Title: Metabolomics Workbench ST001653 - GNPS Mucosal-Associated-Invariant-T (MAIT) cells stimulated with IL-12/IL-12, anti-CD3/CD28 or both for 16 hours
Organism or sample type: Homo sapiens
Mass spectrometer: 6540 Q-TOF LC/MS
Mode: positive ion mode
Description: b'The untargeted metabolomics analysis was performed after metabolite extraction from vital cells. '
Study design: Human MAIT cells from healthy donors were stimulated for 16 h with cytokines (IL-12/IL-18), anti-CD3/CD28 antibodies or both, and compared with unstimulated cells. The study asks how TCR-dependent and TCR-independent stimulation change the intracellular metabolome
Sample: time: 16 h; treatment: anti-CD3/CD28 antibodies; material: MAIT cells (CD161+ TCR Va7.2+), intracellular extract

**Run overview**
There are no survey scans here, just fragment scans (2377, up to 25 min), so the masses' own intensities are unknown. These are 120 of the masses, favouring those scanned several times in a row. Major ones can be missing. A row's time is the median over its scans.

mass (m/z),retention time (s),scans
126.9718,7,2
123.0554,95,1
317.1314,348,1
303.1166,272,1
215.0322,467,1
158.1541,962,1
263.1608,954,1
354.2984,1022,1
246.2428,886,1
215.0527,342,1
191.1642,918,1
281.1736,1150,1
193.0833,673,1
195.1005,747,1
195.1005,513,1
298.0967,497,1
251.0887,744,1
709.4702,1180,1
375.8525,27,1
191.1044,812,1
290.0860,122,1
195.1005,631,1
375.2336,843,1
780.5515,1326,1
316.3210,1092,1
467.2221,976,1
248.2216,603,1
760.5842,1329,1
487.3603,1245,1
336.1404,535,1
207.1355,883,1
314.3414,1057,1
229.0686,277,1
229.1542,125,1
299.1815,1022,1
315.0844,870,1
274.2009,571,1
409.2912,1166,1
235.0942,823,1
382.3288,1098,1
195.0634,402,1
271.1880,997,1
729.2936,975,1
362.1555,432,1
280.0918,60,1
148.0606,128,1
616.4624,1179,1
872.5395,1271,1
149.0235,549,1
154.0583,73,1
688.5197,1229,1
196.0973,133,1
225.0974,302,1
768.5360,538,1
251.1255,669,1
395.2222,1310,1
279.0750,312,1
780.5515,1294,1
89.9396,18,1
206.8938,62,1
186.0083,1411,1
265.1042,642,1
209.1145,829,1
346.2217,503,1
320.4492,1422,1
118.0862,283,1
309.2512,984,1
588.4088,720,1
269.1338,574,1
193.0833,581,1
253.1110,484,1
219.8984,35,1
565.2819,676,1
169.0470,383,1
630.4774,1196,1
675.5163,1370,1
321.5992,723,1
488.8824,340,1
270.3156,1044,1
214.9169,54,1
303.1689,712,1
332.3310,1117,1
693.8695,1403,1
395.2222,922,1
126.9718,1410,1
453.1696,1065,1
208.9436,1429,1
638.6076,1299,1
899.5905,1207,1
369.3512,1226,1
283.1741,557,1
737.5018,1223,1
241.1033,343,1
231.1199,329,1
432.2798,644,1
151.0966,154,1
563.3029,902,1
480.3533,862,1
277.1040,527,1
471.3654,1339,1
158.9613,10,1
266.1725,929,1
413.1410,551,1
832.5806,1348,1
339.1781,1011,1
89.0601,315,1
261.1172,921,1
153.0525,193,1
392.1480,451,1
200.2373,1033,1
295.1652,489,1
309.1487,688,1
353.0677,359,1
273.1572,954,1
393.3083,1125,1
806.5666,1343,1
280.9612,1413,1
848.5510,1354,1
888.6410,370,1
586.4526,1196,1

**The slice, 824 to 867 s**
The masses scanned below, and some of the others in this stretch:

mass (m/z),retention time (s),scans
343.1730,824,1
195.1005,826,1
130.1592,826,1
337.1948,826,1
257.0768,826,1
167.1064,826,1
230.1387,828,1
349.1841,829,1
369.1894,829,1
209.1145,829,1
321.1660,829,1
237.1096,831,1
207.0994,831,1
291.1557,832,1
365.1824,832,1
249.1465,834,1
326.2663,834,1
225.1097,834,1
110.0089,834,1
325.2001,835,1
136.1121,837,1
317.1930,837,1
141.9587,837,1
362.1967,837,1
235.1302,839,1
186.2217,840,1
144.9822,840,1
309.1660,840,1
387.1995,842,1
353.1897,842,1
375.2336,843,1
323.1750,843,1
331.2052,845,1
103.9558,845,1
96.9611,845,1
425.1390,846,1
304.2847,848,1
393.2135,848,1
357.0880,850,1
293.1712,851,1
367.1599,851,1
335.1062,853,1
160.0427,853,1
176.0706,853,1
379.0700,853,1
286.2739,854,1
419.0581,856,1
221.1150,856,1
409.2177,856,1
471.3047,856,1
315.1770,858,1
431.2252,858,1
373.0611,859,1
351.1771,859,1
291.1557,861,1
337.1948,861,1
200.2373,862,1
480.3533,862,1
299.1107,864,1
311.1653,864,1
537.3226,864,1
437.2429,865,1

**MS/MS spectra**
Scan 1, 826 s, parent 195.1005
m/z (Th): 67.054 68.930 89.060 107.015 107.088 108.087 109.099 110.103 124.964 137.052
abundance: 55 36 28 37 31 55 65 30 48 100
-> Best ion formula, uncertain: C11H15O3+. A better scan would help confirm this. Much of the strong signal is not assigned to this ion.

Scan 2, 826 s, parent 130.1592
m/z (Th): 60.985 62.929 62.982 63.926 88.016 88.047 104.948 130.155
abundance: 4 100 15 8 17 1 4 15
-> Best ion formula, uncertain: C8H20N+. Much of the strong signal is not assigned to this ion.

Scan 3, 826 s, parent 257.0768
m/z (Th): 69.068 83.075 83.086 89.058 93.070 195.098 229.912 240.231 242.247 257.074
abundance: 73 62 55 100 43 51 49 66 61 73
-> Low-mass fragments fit 93.070 C7H9+, 83.086 C6H11+.

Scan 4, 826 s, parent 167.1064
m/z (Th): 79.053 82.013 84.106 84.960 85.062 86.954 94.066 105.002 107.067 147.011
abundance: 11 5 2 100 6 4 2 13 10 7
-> Best ion formula, uncertain: C10H15O2+. Much of the strong signal is not assigned to this ion.

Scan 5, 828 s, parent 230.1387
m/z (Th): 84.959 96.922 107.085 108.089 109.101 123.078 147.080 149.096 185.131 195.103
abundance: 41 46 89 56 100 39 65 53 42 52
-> Composition C11H20NO4+; not identified further. Confidence 0.98.
Peak formulas, by exact mass:
  m/z 107.085 C8H11+
  m/z 109.101 C8H13+
  m/z 147.080 C10H11O+
  m/z 149.096 C10H13O+

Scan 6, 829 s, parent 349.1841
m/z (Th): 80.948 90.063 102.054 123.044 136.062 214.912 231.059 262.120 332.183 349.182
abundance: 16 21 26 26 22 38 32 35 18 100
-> Low-mass fragments fit 123.044 C7H7O2+, 102.054 C4H8NO2+.

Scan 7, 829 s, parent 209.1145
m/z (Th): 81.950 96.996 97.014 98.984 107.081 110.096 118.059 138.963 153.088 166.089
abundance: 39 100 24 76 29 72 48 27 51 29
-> Low-mass fragments fit 107.081 C3H11N2O2+.

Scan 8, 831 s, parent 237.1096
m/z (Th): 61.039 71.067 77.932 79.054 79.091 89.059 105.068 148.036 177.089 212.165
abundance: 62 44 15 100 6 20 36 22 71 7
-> Best ion formula, uncertain: C11H18NaO4+. Confidence 0.73.
Peak formulas, by exact mass:
  m/z 79.054 C6H7+
  m/z 89.059 C4H9O2+
  m/z 177.089 C9H14NaO2+ loss of C2H4O2
Structure candidates for C11H18O4 [M+Na]+, most likely first:
  CC(=O)OC(C)CC=CC1OCC(C)O1 (in silico), p=0.07
  [(Z)-7-acetyloxyhept-4-enyl] acetate, CC(=O)OCCC=CCCCOC(C)=O, p=0.05
  none of these, p=0.88

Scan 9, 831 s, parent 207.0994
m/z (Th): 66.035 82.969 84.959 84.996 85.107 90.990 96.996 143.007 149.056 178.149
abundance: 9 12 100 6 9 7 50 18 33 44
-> Best ion formula, uncertain: C10H16NaO3+. This ion alone may not settle the call. Much of the strong signal is not assigned to this ion.

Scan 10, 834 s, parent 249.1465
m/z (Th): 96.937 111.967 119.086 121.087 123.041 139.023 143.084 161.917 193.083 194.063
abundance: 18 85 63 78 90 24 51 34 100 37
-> Mass differences fit C4H8 to 193.083.

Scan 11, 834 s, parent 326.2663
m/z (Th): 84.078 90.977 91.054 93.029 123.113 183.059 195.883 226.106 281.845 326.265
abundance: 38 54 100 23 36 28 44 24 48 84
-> Best ion formula, uncertain: C17H37NNaO3+. This ion alone may not settle the call.

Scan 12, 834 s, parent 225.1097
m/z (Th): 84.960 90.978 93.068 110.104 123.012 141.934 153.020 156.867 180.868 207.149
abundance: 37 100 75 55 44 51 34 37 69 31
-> Best ion formula, uncertain: C10H18NaO4+. A better scan would help confirm this. Much of the strong signal is not assigned to this ion.

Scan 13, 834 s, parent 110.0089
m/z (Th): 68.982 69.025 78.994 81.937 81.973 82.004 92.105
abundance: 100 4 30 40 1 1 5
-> Likely inorganic or metal-containing ion. Confidence 0.65.

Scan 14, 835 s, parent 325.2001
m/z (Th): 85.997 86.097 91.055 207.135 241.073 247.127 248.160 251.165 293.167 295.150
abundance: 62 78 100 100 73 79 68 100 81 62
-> Low-mass fragments fit 91.055 C7H7+, 86.097 C5H12N+.

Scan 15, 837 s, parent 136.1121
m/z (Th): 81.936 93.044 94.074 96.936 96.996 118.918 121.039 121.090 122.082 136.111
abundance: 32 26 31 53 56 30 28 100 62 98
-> Best ion formula, uncertain: C9H14N+. Much of the strong signal is not assigned to this ion.

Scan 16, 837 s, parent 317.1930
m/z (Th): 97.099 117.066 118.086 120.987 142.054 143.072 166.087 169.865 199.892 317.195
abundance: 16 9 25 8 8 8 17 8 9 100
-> Low-mass fragments fit 118.086 C5H12NO2+, 117.066 C4H9N2O2+.

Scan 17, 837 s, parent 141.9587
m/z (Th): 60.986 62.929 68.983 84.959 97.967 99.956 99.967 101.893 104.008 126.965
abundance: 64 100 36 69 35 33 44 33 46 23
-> Likely inorganic or metal-containing ion. Confidence 0.65.

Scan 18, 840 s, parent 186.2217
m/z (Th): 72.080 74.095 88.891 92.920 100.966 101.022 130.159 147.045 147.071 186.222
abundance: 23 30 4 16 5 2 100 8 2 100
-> Composition C12H28N+; not identified further. Confidence 0.93. Class: Organonitrogen compounds. A better scan would help confirm this.
Peak formulas, by exact mass:
  m/z 72.080 C4H10N+
  m/z 130.159 C8H20N+ loss of C4H8
  m/z 186.222 C12H28N+ (precursor)

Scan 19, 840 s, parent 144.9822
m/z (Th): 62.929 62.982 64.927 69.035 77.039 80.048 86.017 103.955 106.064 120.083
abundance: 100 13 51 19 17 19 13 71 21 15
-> Likely inorganic or metal-containing ion. Confidence 0.80.

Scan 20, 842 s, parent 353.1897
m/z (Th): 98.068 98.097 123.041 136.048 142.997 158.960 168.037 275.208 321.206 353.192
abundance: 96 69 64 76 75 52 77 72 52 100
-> Low-mass fragments fit 142.997 C5H3O5+, 98.097 C6H12N+.

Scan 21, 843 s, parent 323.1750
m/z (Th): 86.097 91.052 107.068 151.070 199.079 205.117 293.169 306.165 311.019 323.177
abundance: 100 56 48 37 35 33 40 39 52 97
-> Best ion formula, uncertain: C20H23N2O2+. Much of the strong signal is not assigned to this ion.

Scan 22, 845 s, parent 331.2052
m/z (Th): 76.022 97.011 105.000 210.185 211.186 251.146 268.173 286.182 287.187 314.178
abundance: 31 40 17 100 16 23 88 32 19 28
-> Mass differences fit NH3 to 314.178. Formula candidates: C16H31N2O3S+, score 0.75. If right, neutral C16H30N2O3S, [M+H]+. Under C16H31N2O3S+: assigned product ions: 314.178 C16H28NO3S+, 286.182 C15H28NO2S+, 268.173 C15H26NOS+, 251.146 C15H23OS+, 210.185 C13H24NO+, 105.000 C3H5O2S+, 97.011 C5H5S+, 76.022 C2H6NS+.

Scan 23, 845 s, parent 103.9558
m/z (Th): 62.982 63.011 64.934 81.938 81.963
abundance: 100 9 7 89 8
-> Likely inorganic or metal-containing ion. Confidence 0.65.

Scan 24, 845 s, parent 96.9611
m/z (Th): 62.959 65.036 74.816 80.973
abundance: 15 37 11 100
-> Likely inorganic or metal-containing ion. A better scan would help confirm this. Confidence 0.74.

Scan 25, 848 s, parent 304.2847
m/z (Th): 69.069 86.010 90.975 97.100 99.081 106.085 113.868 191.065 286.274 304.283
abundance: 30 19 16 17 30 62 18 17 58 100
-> Composition C17H38NO3+; not identified further. Confidence 0.91.
Peak formulas, by exact mass:
  m/z 69.069 C5H9+
  m/z 99.081 C6H11O+
  m/z 106.085 C4H12NO2+
  m/z 286.274 C17H36NO2+ loss of H2O
  m/z 304.283 C17H38NO3+ (precursor)

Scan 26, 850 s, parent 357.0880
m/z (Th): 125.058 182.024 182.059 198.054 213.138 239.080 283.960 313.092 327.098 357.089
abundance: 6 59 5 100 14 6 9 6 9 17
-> Tentatively Penicillin G, CC1(C)SC2C(NC(=O)Cc3ccccc3)C(=O)N2C1C(=O)O or a related isomer (C16H18N2O4S, [M+Na]+). Confidence 0.61. Class: Peptidomimetics.
Peak formulas, by exact mass:
  m/z 182.059 C12H8NO+
  m/z 198.054 C12H8NO2+
  m/z 213.138 C14H17N2+
  m/z 357.089 C16H18N2NaO4S+ (precursor)

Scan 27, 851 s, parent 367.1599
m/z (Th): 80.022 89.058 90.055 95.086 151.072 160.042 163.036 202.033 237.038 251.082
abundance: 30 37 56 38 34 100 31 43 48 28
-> Low-mass fragments fit 95.086 C7H11+, 90.055 C3H8NO2+.

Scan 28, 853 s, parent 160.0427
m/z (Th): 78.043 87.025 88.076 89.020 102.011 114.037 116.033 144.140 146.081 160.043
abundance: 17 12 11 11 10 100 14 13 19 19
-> Ion C6H10NO2S+, likely [M+H]+ of C6H9NO2S; structure open. Confidence 0.81.
Peak formulas, by exact mass:
  m/z 87.025 C4H7S+ loss of C2H3NO2
  m/z 88.076 C4H10NO+ loss of C2OS
  m/z 114.037 C5H8NS+ loss of CH2O2
  m/z 160.043 C6H10NO2S+ (precursor)

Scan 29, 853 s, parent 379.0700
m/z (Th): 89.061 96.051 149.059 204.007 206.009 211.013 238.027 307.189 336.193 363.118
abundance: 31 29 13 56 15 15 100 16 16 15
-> Elutes with scan 26, and the two masses fit one molecule, C16H18N2O4S, as [M+Na]+ there and [M+2Na-H]+ here. Without that clue: Low-mass fragments fit 89.061 C4H9O2+. Formula candidates: C15H15N4O6S+, score 0.17.

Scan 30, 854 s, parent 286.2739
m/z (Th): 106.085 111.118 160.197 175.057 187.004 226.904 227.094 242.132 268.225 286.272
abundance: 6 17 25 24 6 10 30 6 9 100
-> Best ion formula, uncertain: C17H36NO2+.

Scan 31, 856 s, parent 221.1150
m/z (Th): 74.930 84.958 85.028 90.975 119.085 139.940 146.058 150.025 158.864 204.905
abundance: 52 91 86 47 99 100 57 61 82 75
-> Low-mass fragments fit 119.085 C9H11+, 85.028 C4H5O2+.

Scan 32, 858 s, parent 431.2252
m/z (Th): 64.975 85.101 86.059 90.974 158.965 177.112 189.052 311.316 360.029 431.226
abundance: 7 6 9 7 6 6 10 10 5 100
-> Low-mass fragments fit 86.059 C4H8NO+, 85.101 C6H13+.

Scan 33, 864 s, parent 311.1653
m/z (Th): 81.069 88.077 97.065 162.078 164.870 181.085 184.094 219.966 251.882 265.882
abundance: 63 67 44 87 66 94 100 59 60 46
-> Low-mass fragments fit 97.065 C6H9O+, 81.069 C6H9+.

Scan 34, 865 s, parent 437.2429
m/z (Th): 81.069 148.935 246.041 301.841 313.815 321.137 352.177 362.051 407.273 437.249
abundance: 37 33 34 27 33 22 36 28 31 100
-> Low-mass fragments fit 81.069 C6H9+.

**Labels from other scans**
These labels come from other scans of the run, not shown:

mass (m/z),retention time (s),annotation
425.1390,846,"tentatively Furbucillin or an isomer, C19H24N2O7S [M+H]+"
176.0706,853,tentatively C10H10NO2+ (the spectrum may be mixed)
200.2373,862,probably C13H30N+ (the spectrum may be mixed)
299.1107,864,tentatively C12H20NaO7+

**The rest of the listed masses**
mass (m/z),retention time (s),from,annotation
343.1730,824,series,"likely a PEG-type polymer or detergent, in a series 44.026 Da apart in neutral mass"
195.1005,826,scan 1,tentatively C11H15O3+ (the spectrum may be mixed)
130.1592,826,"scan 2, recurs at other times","tentatively C8H20N+ (the spectrum may be mixed) (perhaps background, or a peak's tail)"
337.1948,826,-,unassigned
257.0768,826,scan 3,unassigned
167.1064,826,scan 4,tentatively C10H15O2+ (the spectrum may be mixed)
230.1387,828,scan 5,C11H20NO4+
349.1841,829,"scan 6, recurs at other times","unassigned (perhaps background, or a peak's tail)"
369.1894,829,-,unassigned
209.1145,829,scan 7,unassigned
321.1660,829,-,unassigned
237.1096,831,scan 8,tentatively C11H18NaO4+
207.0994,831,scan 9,tentatively C10H16NaO3+ (the spectrum may be mixed)
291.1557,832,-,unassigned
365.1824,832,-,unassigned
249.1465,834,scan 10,unassigned
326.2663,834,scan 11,tentatively C17H37NNaO3+
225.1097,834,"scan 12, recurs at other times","tentatively C10H18NaO4+ (the spectrum may be mixed) (perhaps background, or a peak's tail)"
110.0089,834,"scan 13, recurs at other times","probably an inorganic or metal-containing ion (perhaps background, or a peak's tail)"
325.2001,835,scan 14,unassigned
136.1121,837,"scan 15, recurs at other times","tentatively C9H14N+ (the spectrum may be mixed) (perhaps background, or a peak's tail)"
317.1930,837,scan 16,unassigned
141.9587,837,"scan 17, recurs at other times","probably an inorganic or metal-containing ion (perhaps background, or a peak's tail)"
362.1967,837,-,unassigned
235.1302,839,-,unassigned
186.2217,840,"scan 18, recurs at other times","probably C12H28N+ (perhaps background, or a peak's tail)"
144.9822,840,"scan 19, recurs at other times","probably an inorganic or metal-containing ion (perhaps background, or a peak's tail)"
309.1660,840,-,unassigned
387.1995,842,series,"likely a PEG-type polymer or detergent, in a series 44.026 Da apart in neutral mass"
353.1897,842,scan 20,unassigned
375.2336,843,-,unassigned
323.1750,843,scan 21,tentatively C20H23N2O2+ (the spectrum may be mixed)
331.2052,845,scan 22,unassigned
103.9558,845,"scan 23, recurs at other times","probably an inorganic or metal-containing ion (perhaps background, or a peak's tail)"
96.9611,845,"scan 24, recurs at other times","probably an inorganic or metal-containing ion (perhaps background, or a peak's tail)"
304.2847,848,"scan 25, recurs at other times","C17H38NO3+ (perhaps background, or a peak's tail)"
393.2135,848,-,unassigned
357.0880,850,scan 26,"tentatively Penicillin G or an isomer, C16H18N2O4S [M+Na]+"
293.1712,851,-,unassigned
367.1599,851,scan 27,unassigned
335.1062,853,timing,probably [M+H]+ of the molecule that gives 357.0880 (tentatively Penicillin G or an isomer)
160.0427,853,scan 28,probably C6H9NO2S [M+H]+
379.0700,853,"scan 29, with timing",probably [M+2Na-H]+ of the molecule that gives 357.0880 (tentatively Penicillin G or an isomer)
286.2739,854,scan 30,tentatively C17H36NO2+
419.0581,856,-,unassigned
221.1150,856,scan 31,unassigned
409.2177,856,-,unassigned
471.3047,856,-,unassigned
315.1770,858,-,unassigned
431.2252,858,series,"likely a PEG-type polymer or detergent, in a series 44.026 Da apart in neutral mass"
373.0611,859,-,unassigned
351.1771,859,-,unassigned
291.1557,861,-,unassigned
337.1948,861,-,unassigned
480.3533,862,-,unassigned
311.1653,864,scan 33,unassigned
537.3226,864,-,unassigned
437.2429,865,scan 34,unassigned

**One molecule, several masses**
- At 850 s, 3 masses probably come from one molecule, tentatively Penicillin G or an isomer (C16H18N2O4S): 357.0880 [M+Na]+, 335.1062 [M+H]+ and 379.0700 [M+2Na-H]+.